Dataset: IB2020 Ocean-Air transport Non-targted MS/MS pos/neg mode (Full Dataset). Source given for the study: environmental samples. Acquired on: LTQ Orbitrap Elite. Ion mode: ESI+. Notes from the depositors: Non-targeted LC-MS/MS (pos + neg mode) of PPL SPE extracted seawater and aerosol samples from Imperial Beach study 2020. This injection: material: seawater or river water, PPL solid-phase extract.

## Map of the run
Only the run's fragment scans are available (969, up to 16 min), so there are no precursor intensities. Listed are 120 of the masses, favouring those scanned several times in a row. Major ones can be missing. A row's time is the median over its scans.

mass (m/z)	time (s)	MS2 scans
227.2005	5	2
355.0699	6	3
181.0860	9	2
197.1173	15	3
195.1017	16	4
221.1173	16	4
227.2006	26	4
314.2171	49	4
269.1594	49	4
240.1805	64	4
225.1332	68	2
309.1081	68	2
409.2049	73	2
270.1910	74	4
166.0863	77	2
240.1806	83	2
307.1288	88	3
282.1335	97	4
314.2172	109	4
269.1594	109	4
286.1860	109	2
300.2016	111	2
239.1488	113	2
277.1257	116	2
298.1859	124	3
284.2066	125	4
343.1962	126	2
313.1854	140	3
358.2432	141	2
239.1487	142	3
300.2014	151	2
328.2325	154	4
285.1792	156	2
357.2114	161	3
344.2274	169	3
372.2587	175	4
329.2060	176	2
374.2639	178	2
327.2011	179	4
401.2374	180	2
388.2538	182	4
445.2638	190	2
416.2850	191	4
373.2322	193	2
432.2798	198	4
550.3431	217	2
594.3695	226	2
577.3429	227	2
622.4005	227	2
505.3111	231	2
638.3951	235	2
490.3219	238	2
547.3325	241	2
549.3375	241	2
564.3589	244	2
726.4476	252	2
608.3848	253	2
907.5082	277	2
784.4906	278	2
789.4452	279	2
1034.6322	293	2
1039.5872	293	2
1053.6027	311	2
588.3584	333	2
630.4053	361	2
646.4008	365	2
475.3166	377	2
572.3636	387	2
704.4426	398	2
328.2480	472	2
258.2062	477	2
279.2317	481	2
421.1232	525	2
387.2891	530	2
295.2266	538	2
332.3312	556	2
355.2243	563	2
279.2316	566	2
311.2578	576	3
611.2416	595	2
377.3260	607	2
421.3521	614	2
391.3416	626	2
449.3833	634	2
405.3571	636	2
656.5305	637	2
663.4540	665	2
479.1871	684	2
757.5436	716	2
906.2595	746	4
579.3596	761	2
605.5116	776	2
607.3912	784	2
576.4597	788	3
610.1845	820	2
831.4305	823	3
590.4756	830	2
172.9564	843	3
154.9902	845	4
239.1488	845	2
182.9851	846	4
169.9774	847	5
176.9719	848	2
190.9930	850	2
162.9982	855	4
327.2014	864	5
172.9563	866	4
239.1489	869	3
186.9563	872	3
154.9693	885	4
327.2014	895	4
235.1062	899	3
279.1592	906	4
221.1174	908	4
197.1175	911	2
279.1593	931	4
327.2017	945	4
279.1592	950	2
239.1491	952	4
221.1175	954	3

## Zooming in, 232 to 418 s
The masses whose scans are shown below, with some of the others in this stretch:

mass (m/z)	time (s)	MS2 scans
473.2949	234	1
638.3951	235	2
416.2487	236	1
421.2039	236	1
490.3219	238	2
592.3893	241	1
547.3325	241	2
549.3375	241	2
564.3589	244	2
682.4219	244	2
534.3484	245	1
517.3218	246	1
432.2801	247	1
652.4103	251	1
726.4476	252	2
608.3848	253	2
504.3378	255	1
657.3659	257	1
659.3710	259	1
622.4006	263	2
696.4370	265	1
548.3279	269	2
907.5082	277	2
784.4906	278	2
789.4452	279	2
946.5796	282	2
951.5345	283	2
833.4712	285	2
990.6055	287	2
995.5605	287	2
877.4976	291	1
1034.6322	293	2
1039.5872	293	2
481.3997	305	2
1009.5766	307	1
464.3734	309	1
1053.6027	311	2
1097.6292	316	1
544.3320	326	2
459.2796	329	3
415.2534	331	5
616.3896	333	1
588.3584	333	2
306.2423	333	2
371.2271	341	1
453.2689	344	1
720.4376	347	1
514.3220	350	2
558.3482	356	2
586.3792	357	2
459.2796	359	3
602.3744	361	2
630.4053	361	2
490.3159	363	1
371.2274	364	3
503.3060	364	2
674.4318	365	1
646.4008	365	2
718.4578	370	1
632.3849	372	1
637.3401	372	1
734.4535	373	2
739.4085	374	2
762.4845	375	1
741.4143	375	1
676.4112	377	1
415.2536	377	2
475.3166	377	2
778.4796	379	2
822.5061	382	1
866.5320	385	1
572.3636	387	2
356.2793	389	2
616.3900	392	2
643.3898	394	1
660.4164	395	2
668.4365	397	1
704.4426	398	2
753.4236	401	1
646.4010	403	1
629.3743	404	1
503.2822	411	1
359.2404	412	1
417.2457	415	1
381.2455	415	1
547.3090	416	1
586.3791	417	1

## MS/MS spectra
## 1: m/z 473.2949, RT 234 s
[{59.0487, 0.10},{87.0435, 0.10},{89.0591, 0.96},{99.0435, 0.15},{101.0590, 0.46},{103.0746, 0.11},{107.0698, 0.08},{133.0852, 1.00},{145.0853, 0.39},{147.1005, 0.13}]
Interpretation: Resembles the [M+H]+ spectrum of undecaethylene glycol (OCCOCCOCCOCCOCCOCCOCCOCCOCCOCCOCCO, m/z 503.3062); the precursor differs by -CH2O. That gives C21H44O11 ([M+H]+). The link is tentative.
Fragment ions: 59.0487 C3H7O+; 87.0435 C4H7O2+; 89.0591 C4H9O2+; 101.0590 C5H9O2+; 103.0746 C5H11O2+; 107.0698 C4H11O3+; 145.0853 C7H13O3+; 147.1005 C7H15O3+

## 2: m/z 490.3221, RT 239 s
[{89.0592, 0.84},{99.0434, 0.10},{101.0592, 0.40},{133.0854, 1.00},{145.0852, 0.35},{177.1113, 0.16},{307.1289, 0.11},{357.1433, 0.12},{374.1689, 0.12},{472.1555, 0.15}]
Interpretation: Elutes with scan 1, and together they fit one molecule, C21H44O11, as [M+H]+ there and [M+NH4]+ here. That would make the ion C21H48NO11+.
Structure candidates for C21H44O11 [M+NH4]+, most likely first: COCCOCCOCCOCCOCCOCCOCCOCCOCCOCCO 9%; CC(O)COCCOCCOCCOCCOCCOCCOCCOCCOCCO 4%; not listed 87%
Fragment ions: 89.0592 C4H9O2+; 99.0434 C5H7O2+; 101.0592 C5H9O2+; 145.0852 C7H13O3+; 177.1113 C8H17O4+

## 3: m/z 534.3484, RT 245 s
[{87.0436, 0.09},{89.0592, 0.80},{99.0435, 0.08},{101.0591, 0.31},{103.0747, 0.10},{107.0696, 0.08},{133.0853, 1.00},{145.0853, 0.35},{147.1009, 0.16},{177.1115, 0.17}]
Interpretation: Likely formula C23H48O12 ([M+NH4]+, ion C23H52NO12+). (p = 0.93).
Structure candidates for C23H48O12 [M+NH4]+, most likely first: COCCOCCOCCOCCOCCOCCOCCOCCOCCOCCOCCO 17%; CC(O)COCCOCCOCCOCCOCCOCCOCCOCCOCCOCCO 8%; not listed 75%
Fragment ions: 87.0436 C4H7O2+; 89.0592 C4H9O2+; 99.0435 C5H7O2+; 101.0591 C5H9O2+; 103.0747 C5H11O2+; 107.0696 C4H11O3+; 145.0853 C7H13O3+; 147.1009 C7H15O3+; 177.1115 C8H17O4+

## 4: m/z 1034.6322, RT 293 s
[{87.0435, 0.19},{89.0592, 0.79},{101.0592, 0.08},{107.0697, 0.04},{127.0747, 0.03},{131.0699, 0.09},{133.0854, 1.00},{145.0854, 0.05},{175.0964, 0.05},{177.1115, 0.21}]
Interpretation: Tentatively OCCOCCOCCOCCOCCOCCOCCOCC(COCCOCCOCCOCCOCCOCCOCCO)OCCOCCOCCOCCOCCOCCOCCO (C45H92O24, [M+NH4]+). (p = 0.50).
Structure candidates for C45H92O24 [M+NH4]+, most likely first: OCCOCCOCCOCCOCCOCCOCCOCC(COCCOCCOCCOCCOCCOCCOCCO)OCCOCCOCCOCCOCCOCCOCCO 50%; not listed 50%
Fragment ions: 87.0435 C4H7O2+; 89.0592 C4H9O2+; 101.0592 C5H9O2+; 107.0697 C4H11O3+; 131.0699 C6H11O3+; 145.0854 C7H13O3+; 175.0964 C8H15O4+; 177.1115 C8H17O4+

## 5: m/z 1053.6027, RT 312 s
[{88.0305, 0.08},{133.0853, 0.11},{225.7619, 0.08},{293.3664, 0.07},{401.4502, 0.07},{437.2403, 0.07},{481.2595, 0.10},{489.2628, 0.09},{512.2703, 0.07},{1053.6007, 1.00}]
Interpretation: Best ion formula, uncertain: C46H94NaO24+. This ion alone may not settle the call.

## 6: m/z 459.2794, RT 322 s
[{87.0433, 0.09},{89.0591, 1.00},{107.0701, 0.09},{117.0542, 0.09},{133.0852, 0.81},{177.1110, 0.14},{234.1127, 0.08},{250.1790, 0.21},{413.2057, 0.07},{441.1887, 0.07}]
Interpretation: Tentatively decaethylene glycol, OCCOCCOCCOCCOCCOCCOCCOCCOCCOCCO (C20H42O11, [M+H]+). (p = 0.69). Likely class: Organooxygen compounds.
Structure candidates for C20H42O11 [M+H]+, most likely first: decaethylene glycol, OCCOCCOCCOCCOCCOCCOCCOCCOCCOCCO 69%; not listed 31%
Fragment ions: 87.0433 C4H7O2+; 89.0591 C4H9O2+; 107.0701 C4H11O3+; 117.0542 C5H9O3+; 177.1110 C8H17O4+

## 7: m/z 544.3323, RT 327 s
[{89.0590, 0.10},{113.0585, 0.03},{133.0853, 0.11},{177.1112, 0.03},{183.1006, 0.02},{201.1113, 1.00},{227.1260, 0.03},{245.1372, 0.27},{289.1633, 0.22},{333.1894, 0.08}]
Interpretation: Tentatively O=C(CCCCCCC(=O)OCCOCCOCCOCCO)OCCOCCOCCOCCO (C24H46O12, [M+NH4]+). (p = 0.61). Likely class: Fatty Acyls.
Structure candidates for C24H46O12 [M+NH4]+, most likely first: O=C(CCCCCCC(=O)OCCOCCOCCOCCO)OCCOCCOCCOCCO 61%; not listed 39%
Fragment ions: 89.0590 C4H9O2+; 201.1113 C10H17O4+; 245.1372 C12H21O5+; 289.1633 C14H25O6+

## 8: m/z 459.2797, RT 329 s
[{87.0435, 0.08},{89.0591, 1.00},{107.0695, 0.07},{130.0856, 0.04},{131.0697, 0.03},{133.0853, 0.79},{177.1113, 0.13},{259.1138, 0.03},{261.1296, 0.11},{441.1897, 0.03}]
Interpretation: Tentatively decaethylene glycol, OCCOCCOCCOCCOCCOCCOCCOCCOCCOCCO (C20H42O11, [M+H]+). (p = 0.70). Likely class: Organooxygen compounds.
Structure candidates for C20H42O11 [M+H]+, most likely first: decaethylene glycol, OCCOCCOCCOCCOCCOCCOCCOCCOCCOCCO 70%; not listed 30%
Fragment ions: 87.0435 C4H7O2+; 89.0591 C4H9O2+; 107.0695 C4H11O3+; 177.1113 C8H17O4+

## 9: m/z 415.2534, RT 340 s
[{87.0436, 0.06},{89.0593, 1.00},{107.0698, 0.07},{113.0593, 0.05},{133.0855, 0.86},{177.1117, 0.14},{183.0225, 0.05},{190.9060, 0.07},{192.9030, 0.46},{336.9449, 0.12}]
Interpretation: Tentatively Nonaethylene glycol, OCCOCCOCCOCCOCCOCCOCCOCCOCCO (C18H38O10, [M+H]+). (p = 0.56). Likely class: Organooxygen compounds.
Structure candidates for C18H38O10 [M+H]+, most likely first: Nonaethylene glycol, OCCOCCOCCOCCOCCOCCOCCOCCOCCO 56%; not listed 44%
Fragment ions: 87.0436 C4H7O2+; 89.0593 C4H9O2+; 107.0698 C4H11O3+; 113.0593 C6H9O2+; 177.1117 C8H17O4+

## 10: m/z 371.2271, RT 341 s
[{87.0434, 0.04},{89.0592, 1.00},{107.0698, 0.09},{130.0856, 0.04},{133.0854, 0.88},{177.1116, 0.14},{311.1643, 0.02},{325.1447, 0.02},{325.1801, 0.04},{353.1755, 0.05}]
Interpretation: Tentatively Octaethylene glycol, OCCOCCOCCOCCOCCOCCOCCOCCO (C16H34O9, [M+H]+). (p = 0.57). Likely class: Organooxygen compounds.
Structure candidates for C16H34O9 [M+H]+, most likely first: Octaethylene glycol, OCCOCCOCCOCCOCCOCCOCCOCCO 57%; not listed 43%
Fragment ions: 89.0592 C4H9O2+; 107.0698 C4H11O3+; 177.1116 C8H17O4+ (C8H18O5 lost)

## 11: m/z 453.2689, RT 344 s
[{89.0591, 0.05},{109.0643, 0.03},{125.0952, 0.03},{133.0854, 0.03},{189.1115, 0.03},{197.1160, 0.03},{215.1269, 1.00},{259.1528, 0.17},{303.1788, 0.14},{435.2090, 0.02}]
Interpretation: Likely formula C21H40O10 ([M+H]+, ion C21H41O10+). (p = 0.96).
Structure candidates for C21H40O10 [M+H]+, most likely first: O=C(CCCCCCCC(=O)OCCOCCOCCO)OCCOCCOCCO (in silico) 9%; O=C(O)CCCCCCCC(=O)OCCOCCOCCOCCOCCOCCO (in silico) 4%; not listed 87%
Fragment ions: 89.0591 C4H9O2+; 215.1269 C11H19O4+; 259.1528 C13H23O5+ (C8H18O5 lost); 303.1788 C15H27O6+ (C6H14O4 lost)

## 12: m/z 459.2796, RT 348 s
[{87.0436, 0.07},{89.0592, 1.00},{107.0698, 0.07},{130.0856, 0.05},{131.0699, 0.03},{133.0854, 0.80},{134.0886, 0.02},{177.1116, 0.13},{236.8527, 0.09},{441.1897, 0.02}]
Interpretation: [M+H]+ of C20H42O11, probably decaethylene glycol, OCCOCCOCCOCCOCCOCCOCCOCCOCCOCCO. (p = 0.71). Likely class: Organooxygen compounds.
Structure candidates for C20H42O11 [M+H]+, most likely first: decaethylene glycol, OCCOCCOCCOCCOCCOCCOCCOCCOCCOCCO 71%; not listed 29%
Fragment ions: 87.0436 C4H7O2+; 89.0592 C4H9O2+; 107.0698 C4H11O3+; 177.1116 C8H17O4+

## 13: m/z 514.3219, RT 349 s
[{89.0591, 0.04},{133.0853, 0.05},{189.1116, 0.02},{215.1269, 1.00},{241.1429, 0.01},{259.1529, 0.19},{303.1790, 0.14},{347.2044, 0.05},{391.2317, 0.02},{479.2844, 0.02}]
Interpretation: Likely formula C23H44O11 ([M+NH4]+, ion C23H48NO11+). (p = 0.88).
Structure candidates for C23H44O11 [M+NH4]+, most likely first: O=C(O)CCCCCCCC(=O)OCCOCCOCCOCCOCCOCCOCCO (in silico) 15%; O=C(CCCCCCCC(=O)OCCOCCOCCOCCO)OCCOCCOCCO (in silico) 7%; not listed 78%
Fragment ions: 89.0591 C4H9O2+; 215.1269 C11H19O4+; 259.1529 C13H23O5+

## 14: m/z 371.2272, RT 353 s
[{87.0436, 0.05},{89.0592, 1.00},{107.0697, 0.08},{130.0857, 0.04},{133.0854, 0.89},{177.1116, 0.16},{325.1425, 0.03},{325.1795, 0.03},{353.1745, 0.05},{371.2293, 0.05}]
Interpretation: Tentatively Octaethylene glycol, OCCOCCOCCOCCOCCOCCOCCOCCO (C16H34O9, [M+H]+). (p = 0.56). Likely class: Organooxygen compounds.
Structure candidates for C16H34O9 [M+H]+, most likely first: Octaethylene glycol, OCCOCCOCCOCCOCCOCCOCCOCCO 56%; not listed 44%
Fragment ions: 87.0436 C4H7O2+; 89.0592 C4H9O2+; 107.0697 C4H11O3+; 177.1116 C8H17O4+ (C8H18O5 lost); 371.2293 precursor

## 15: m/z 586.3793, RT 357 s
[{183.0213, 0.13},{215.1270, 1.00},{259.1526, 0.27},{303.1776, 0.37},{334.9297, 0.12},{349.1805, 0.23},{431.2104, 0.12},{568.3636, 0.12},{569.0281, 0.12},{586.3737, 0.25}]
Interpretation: Ion formula C27H56NO12+; adduct and structure open. A better scan would help confirm this.

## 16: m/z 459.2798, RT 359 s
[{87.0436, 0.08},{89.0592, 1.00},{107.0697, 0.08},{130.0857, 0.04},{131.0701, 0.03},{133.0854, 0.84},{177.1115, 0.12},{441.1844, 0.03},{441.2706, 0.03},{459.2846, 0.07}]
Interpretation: [M+H]+ of C20H42O11, probably decaethylene glycol, OCCOCCOCCOCCOCCOCCOCCOCCOCCOCCO. (p = 0.71). Likely class: Organooxygen compounds.
Structure candidates for C20H42O11 [M+H]+, most likely first: decaethylene glycol, OCCOCCOCCOCCOCCOCCOCCOCCOCCOCCO 71%; not listed 29%
Fragment ions: 87.0436 C4H7O2+; 89.0592 C4H9O2+; 107.0697 C4H11O3+; 177.1115 C8H17O4+

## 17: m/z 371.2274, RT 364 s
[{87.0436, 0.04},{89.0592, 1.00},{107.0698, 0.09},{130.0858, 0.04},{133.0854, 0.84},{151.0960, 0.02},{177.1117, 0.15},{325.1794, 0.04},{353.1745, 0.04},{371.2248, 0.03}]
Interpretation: Tentatively Octaethylene glycol, OCCOCCOCCOCCOCCOCCOCCOCCO (C16H34O9, [M+H]+). (p = 0.57). Likely class: Organooxygen compounds.
Structure candidates for C16H34O9 [M+H]+, most likely first: Octaethylene glycol, OCCOCCOCCOCCOCCOCCOCCOCCO 57%; not listed 43%
Fragment ions: 89.0592 C4H9O2+; 107.0698 C4H11O3+; 177.1117 C8H17O4+ (C8H18O5 lost); 371.2248 precursor

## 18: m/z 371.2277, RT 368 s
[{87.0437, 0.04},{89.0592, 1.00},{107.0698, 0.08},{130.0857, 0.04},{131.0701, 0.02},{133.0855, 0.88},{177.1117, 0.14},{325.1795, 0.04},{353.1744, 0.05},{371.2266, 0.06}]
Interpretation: Tentatively Octaethylene glycol, OCCOCCOCCOCCOCCOCCOCCOCCO (C16H34O9, [M+H]+). (p = 0.56). Likely class: Organooxygen compounds.
Structure candidates for C16H34O9 [M+H]+, most likely first: Octaethylene glycol, OCCOCCOCCOCCOCCOCCOCCOCCO 56%; not listed 44%
Fragment ions: 87.0437 C4H7O2+; 89.0592 C4H9O2+; 107.0698 C4H11O3+; 177.1117 C8H17O4+ (C8H18O5 lost); 371.2266 precursor

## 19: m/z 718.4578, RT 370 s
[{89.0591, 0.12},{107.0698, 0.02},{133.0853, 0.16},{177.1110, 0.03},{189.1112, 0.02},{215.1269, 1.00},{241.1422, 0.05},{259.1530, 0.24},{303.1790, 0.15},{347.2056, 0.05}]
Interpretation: Likely formula C33H64O15 ([M+NH4]+, ion C33H68NO15+). (p = 0.93).
Fragment ions: 89.0591 C4H9O2+; 215.1269 C11H19O4+; 241.1422 C13H21O4+; 259.1530 C13H23O5+; 303.1790 C15H27O6+; 347.2056 C17H31O7+

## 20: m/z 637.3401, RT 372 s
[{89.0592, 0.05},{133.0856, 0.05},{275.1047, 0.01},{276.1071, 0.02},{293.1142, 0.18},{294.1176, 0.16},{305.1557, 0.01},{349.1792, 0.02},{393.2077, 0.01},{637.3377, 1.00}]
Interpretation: Likely formula C28H54O14 ([M+Na]+, ion C28H54NaO14+). This ion alone may not settle the call. (p = 0.92).
Fragment ions: 89.0592 C4H9O2+; 275.1047 C19H15O2+; 305.1557 C12H26NaO7+; 349.1792 C23H25O3+; 393.2077 C16H34NaO9+; 637.3377 precursor

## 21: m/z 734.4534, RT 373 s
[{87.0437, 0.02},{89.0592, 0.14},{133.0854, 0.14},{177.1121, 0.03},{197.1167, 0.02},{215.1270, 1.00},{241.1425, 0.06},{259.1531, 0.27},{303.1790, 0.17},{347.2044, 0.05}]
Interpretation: Likely formula C33H64O16 ([M+NH4]+, ion C33H68NO16+). (p = 0.87).
Fragment ions: 89.0592 C4H9O2+; 215.1270 C11H19O4+; 241.1425 C13H21O4+; 259.1531 C13H23O5+; 303.1790 C15H27O6+; 347.2044 C17H31O7+

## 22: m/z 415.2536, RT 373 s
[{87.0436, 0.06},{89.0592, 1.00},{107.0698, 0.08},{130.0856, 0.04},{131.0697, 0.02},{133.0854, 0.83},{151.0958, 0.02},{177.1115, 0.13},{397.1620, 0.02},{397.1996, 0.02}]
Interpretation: Tentatively Nonaethylene glycol, OCCOCCOCCOCCOCCOCCOCCOCCOCCO (C18H38O10, [M+H]+). (p = 0.59). Likely class: Organooxygen compounds.
Structure candidates for C18H38O10 [M+H]+, most likely first: Nonaethylene glycol, OCCOCCOCCOCCOCCOCCOCCOCCOCCO 59%; not listed 41%
Fragment ions: 87.0436 C4H7O2+; 89.0592 C4H9O2+; 107.0698 C4H11O3+; 177.1115 C8H17O4+

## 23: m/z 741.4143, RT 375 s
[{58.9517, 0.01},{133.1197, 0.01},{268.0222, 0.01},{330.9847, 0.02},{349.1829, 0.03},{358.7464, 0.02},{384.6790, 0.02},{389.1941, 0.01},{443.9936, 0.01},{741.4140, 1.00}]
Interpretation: Best ion formula, uncertain: C33H64NaO16+. The selected precursor is its M+2 isotope peak.

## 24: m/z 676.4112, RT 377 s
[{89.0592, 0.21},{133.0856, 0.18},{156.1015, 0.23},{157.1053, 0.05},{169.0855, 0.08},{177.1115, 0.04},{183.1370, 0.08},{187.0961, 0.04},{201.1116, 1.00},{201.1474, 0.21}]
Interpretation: Ion formula C30H62NO15+; adduct and structure open. A better scan would help confirm this. (p = 0.96).
Fragment ions: 89.0592 C4H9O2+; 156.1015 C8H14NO2+; 169.0855 C9H13O3+; 183.1370 C11H19O2+; 187.0961 C9H15O4+; 201.1116 C10H17O4+; 201.1474 C11H21O3+

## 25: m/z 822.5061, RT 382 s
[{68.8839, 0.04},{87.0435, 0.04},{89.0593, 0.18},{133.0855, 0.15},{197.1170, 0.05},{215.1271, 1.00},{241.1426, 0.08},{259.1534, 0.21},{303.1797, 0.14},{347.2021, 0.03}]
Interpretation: Likely formula C37H72O18 ([M+NH4]+, ion C37H76NO18+). (p = 0.92).
Structure candidates for C37H72O18 [M+NH4]+, most likely first: O=C(O)CCCCCCCC(=O)OCCOCCOCCOCCOCCOCCOCCOCCOCCOCCOCCOCCOCCOCCO (in silico) 17%; not listed 83%
Fragment ions: 89.0593 C4H9O2+; 197.1170 C11H17O3+; 215.1271 C11H19O4+; 241.1426 C13H21O4+; 259.1534 C13H23O5+; 303.1797 C15H27O6+

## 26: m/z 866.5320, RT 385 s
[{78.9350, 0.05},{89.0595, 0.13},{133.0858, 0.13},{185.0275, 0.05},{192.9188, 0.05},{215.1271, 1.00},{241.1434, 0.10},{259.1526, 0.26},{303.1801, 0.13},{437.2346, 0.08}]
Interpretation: Likely formula C39H76O19 ([M+NH4]+, ion C39H80NO19+). (p = 0.92).
Structure candidates for C39H76O19 [M+NH4]+, most likely first: O=C(O)CCCCCCCC(=O)OCCOCCOCCOCCOCCOCCOCCOCCOCCOCCOCCOCCOCCOCCOCCO (in silico) 20%; not listed 80%
Fragment ions: 89.0595 C4H9O2+; 185.0275 C4H9O8+; 215.1271 C11H19O4+; 259.1526 C13H23O5+

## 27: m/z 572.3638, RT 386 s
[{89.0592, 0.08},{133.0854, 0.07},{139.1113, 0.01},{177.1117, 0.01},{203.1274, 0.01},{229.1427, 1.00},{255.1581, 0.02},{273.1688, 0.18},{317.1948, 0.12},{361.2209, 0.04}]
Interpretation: Tentatively O=C(CCCCCCCCC(=O)OCCOCCOCCOCCO)OCCOCCOCCOCCO (C26H50O12, [M+NH4]+). (p = 0.67).
Structure candidates for C26H50O12 [M+NH4]+, most likely first: O=C(CCCCCCCCC(=O)OCCOCCOCCOCCO)OCCOCCOCCOCCO 67%; not listed 33%
Fragment ions: 89.0592 C4H9O2+; 229.1427 C12H21O4+; 273.1688 C14H25O5+

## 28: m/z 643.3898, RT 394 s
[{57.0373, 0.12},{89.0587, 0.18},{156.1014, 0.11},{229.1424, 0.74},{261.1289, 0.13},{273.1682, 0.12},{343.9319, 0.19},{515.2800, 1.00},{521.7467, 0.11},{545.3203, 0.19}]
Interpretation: Ion formula C30H59O14+; adduct and structure open. A better scan would help confirm this.

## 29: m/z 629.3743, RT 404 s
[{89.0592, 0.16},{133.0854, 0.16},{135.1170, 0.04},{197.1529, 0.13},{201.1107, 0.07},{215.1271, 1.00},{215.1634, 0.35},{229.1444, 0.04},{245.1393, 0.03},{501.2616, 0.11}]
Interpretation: Likely formula C29H56O14 ([M+H]+, ion C29H57O14+). (p = 0.95).
Structure candidates for C29H56O14 [M+H]+, most likely first: O=C(O)CCCCCCCC(=O)OCCOCCOCCOCCOCCOCCOCCOCCOCCOCCO (in silico) 14%; not listed 86%
Fragment ions: 89.0592 C4H9O2+; 135.1170 C10H15+; 197.1529 C12H21O2+; 201.1107 C10H17O4+; 215.1271 C11H19O4+; 215.1634 C12H23O3+

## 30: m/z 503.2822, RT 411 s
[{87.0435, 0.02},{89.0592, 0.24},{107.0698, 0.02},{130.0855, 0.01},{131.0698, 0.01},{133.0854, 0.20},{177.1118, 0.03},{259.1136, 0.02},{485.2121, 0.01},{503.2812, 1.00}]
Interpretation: Likely formula C23H44O10 ([M+Na]+, ion C23H44NaO10+). This ion alone may not settle the call. (p = 0.78).
Fragment ions: 87.0435 C4H7O2+; 89.0592 C4H9O2+; 107.0698 C4H11O3+; 177.1118 C8H17O4+; 259.1136 C10H20NaO6+; 503.2812 precursor

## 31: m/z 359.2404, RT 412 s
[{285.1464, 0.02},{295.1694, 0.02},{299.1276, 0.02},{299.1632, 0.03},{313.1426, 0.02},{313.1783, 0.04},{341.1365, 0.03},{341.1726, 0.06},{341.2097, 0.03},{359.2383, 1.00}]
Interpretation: Best ion formula, uncertain: C17H36NaO6+. This ion alone may not settle the call.

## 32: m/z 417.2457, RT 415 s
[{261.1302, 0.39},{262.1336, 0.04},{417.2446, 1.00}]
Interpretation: Likely formula C19H38O8 ([M+Na]+, ion C19H38NaO8+). (p = 0.90).
Fragment ions: 261.1302 C10H22NaO6+ (C9H16O2 lost); 417.2446 precursor

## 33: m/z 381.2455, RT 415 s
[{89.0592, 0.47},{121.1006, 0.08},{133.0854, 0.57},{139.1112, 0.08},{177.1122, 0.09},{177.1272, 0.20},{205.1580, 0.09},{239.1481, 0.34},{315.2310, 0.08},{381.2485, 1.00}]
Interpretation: Low-mass fragments fit 139.1112 C9H15O+, 121.1006 C9H13+, 89.0592 C4H9O2+.

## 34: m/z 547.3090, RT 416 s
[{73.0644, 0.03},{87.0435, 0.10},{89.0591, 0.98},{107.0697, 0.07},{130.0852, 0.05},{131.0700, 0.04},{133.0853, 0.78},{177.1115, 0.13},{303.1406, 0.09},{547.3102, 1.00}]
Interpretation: Low-mass fragments fit 107.0697 C4H11O3+, 89.0591 C4H9O2+, 87.0435 C4H7O2+.

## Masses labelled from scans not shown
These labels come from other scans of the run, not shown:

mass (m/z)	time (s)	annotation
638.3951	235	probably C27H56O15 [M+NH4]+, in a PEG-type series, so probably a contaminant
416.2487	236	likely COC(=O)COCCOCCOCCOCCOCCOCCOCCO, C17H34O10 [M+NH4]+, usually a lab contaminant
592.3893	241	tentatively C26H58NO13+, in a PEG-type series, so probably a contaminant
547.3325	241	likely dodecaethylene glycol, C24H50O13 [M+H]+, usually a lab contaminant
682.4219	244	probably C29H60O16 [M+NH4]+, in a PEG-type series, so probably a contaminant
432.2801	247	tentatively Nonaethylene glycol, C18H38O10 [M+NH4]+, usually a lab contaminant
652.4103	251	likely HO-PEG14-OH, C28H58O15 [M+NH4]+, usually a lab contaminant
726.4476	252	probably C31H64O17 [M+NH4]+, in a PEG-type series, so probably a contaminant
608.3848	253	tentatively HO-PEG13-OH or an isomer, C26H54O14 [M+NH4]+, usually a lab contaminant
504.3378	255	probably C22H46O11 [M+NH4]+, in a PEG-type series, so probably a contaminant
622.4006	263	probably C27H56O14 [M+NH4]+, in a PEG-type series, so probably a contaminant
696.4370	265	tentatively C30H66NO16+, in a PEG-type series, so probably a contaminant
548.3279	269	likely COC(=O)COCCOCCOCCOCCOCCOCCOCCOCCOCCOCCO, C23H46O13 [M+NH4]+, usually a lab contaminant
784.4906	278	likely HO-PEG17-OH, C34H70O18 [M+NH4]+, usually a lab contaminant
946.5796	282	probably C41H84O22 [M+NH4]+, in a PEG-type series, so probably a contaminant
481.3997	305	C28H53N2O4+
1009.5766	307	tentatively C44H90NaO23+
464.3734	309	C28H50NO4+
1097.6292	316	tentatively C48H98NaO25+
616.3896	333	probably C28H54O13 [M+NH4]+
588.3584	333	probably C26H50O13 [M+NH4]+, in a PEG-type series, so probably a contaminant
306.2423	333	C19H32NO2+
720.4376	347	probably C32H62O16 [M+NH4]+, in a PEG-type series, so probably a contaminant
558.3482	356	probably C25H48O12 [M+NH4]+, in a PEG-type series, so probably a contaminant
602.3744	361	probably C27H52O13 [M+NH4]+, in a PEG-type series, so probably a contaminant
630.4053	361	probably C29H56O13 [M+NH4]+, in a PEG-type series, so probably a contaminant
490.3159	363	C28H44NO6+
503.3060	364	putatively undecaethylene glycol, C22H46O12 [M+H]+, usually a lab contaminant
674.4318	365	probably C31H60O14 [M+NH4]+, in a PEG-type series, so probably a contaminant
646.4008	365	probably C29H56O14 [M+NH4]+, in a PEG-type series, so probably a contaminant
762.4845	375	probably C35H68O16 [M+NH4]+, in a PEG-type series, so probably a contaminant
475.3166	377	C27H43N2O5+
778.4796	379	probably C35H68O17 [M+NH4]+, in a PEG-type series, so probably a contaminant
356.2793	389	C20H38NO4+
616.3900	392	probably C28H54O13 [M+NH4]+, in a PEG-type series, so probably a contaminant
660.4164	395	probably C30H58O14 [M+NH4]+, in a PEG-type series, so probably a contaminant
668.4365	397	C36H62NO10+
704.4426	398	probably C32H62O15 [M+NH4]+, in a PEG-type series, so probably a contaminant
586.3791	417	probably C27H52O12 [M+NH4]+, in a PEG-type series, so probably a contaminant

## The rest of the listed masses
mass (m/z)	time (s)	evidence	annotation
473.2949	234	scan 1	probably C21H44O11 [M+H]+, in a PEG-type series, so probably a contaminant
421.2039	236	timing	probably [M+Na]+ of the molecule that gives 416.2487 (likely COC(=O)COCCOCCOCCOCCOCCOCCOCCO), usually a lab contaminant
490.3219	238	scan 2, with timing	probably [M+NH4]+ of the molecule that gives 473.2949 (C21H44O11), in a PEG-type series, so probably a contaminant
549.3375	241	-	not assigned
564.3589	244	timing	probably [M+NH4]+ of the molecule that gives 547.3325 (likely dodecaethylene glycol), usually a lab contaminant
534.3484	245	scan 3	probably C23H48O12 [M+NH4]+, in a PEG-type series, so probably a contaminant
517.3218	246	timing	probably [M+H]+ of the molecule that gives 534.3484 (C23H48O12), in a PEG-type series, so probably a contaminant
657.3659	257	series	probably a PEG-type polymer or detergent, in a series with steps of C2H4O
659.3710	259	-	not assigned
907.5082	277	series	probably a PEG-type polymer or detergent, in a series with steps of C2H4O
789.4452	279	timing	probably [M+Na]+ of the molecule that gives 784.4906 (likely HO-PEG17-OH), usually a lab contaminant
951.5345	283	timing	probably [M+Na]+ of the molecule that gives 946.5796 (C41H84O22), in a PEG-type series, so probably a contaminant
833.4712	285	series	probably a PEG-type polymer or detergent, in a series with steps of C2H4O
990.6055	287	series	probably a PEG-type polymer or detergent, in a series with steps of C2H4O
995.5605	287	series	probably a PEG-type polymer or detergent, in a series with steps of C2H4O
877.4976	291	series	probably a PEG-type polymer or detergent, in a series with steps of C2H4O
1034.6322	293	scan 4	tentatively OCCOCCOCCOCCOCCOCCOCCOCC(COCCOCCOCCOCCOCCOCCOCCO)OCCOCCOCCOCCOCCOCCOCCO, C45H92O24 [M+NH4]+, usually a lab contaminant
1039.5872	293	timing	probably [M+Na]+ of the molecule that gives 1034.6322 (C45H92O24), usually a lab contaminant
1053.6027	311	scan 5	tentatively C46H94NaO24+
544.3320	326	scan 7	tentatively O=C(CCCCCCC(=O)OCCOCCOCCOCCO)OCCOCCOCCOCCO, C24H46O12 [M+NH4]+, usually a lab contaminant
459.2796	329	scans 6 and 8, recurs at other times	tentatively decaethylene glycol, C20H42O11 [M+H]+, usually a lab contaminant (perhaps background, or a peak's tail)
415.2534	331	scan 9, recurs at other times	tentatively Nonaethylene glycol, C18H38O10 [M+H]+, usually a lab contaminant (perhaps background, or a peak's tail)
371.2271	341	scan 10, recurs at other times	tentatively Octaethylene glycol, C16H34O9 [M+H]+, usually a lab contaminant (perhaps background, or a peak's tail)
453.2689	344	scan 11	probably C21H40O10 [M+H]+
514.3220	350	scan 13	probably C23H44O11 [M+NH4]+, in a PEG-type series, so probably a contaminant
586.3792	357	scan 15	probably C27H56NO12+, in a PEG-type series, so probably a contaminant
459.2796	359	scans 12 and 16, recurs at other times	likely decaethylene glycol, C20H42O11 [M+H]+, usually a lab contaminant (perhaps background, or a peak's tail)
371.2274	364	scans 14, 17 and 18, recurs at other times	tentatively Octaethylene glycol, C16H34O9 [M+H]+, usually a lab contaminant (perhaps background, or a peak's tail)
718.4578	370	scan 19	probably C33H64O15 [M+NH4]+, in a PEG-type series, so probably a contaminant
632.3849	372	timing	probably [M+NH4]+ of the molecule that gives 637.3401 (C28H54O14)
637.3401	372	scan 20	probably C28H54O14 [M+Na]+
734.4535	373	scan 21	probably C33H64O16 [M+NH4]+, in a PEG-type series, so probably a contaminant
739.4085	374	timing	probably [M+Na]+ of the molecule that gives 734.4535 (C33H64O16), in a PEG-type series, so probably a contaminant
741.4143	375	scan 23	perhaps an isotope peak of C33H64NaO16+
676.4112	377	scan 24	probably C30H62NO15+, in a PEG-type series, so probably a contaminant
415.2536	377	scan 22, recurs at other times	tentatively Nonaethylene glycol, C18H38O10 [M+H]+, usually a lab contaminant (perhaps background, or a peak's tail)
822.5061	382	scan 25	probably C37H72O18 [M+NH4]+, in a PEG-type series, so probably a contaminant
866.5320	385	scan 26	probably C39H76O19 [M+NH4]+, in a PEG-type series, so probably a contaminant
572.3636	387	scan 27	tentatively O=C(CCCCCCCCC(=O)OCCOCCOCCOCCO)OCCOCCOCCOCCO, C26H50O12 [M+NH4]+, usually a lab contaminant
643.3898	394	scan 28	probably C30H59O14+
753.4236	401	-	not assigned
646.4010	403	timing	probably [M+NH4]+ of the molecule that gives 629.3743 (C29H56O14)
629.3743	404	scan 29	probably C29H56O14 [M+H]+
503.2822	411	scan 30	probably C23H44O10 [M+Na]+
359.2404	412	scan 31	tentatively C17H36NaO6+
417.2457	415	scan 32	probably C19H38O8 [M+Na]+
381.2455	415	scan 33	not assigned
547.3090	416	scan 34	not assigned

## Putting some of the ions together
- At 234 s, 2 masses probably come from one molecule, C21H44O11, in a PEG-type series, so probably a contaminant: 473.2949 [M+H]+ and 490.3219 [M+NH4]+.
- At 236 s, 2 masses probably come from one molecule, likely COC(=O)COCCOCCOCCOCCOCCOCCOCCO (C17H34O10), usually a lab contaminant: 416.2487 [M+NH4]+ and 421.2039 [M+Na]+.
- At 241 s, 2 masses probably come from one molecule, likely dodecaethylene glycol (C24H50O13), usually a lab contaminant: 547.3325 [M+H]+ and 564.3589 [M+NH4]+.
- At 245 s, 2 masses probably come from one molecule, C23H48O12, in a PEG-type series, so probably a contaminant: 534.3484 [M+NH4]+ and 517.3218 [M+H]+.
- At 278 s, 2 masses probably come from one molecule, likely HO-PEG17-OH (C34H70O18), usually a lab contaminant: 784.4906 [M+NH4]+ and 789.4452 [M+Na]+.
- At 282 s, 2 masses probably come from one molecule, C41H84O22, in a PEG-type series, so probably a contaminant: 946.5796 [M+NH4]+ and 951.5345 [M+Na]+.
- At 293 s, 2 masses probably come from one molecule, tentatively OCCOCCOCCOCCOCCOCCOCCOCC(COCCOCCOCCOCCOCCOCCOCCO)OCCOCCOCCOCCOCCOCCOCCO (C45H92O24), usually a lab contaminant: 1034.6322 [M+NH4]+ and 1039.5872 [M+Na]+.
- At 372 s, 2 masses probably come from one molecule, C28H54O14: 637.3401 [M+Na]+ and 632.3849 [M+NH4]+.
- At 373 s, 2 masses probably come from one molecule, C33H64O16, in a PEG-type series, so probably a contaminant: 734.4535 [M+NH4]+ and 739.4085 [M+Na]+.
- At 404 s, 2 masses probably come from one molecule, C29H56O14: 629.3743 [M+H]+ and 646.4010 [M+NH4]+.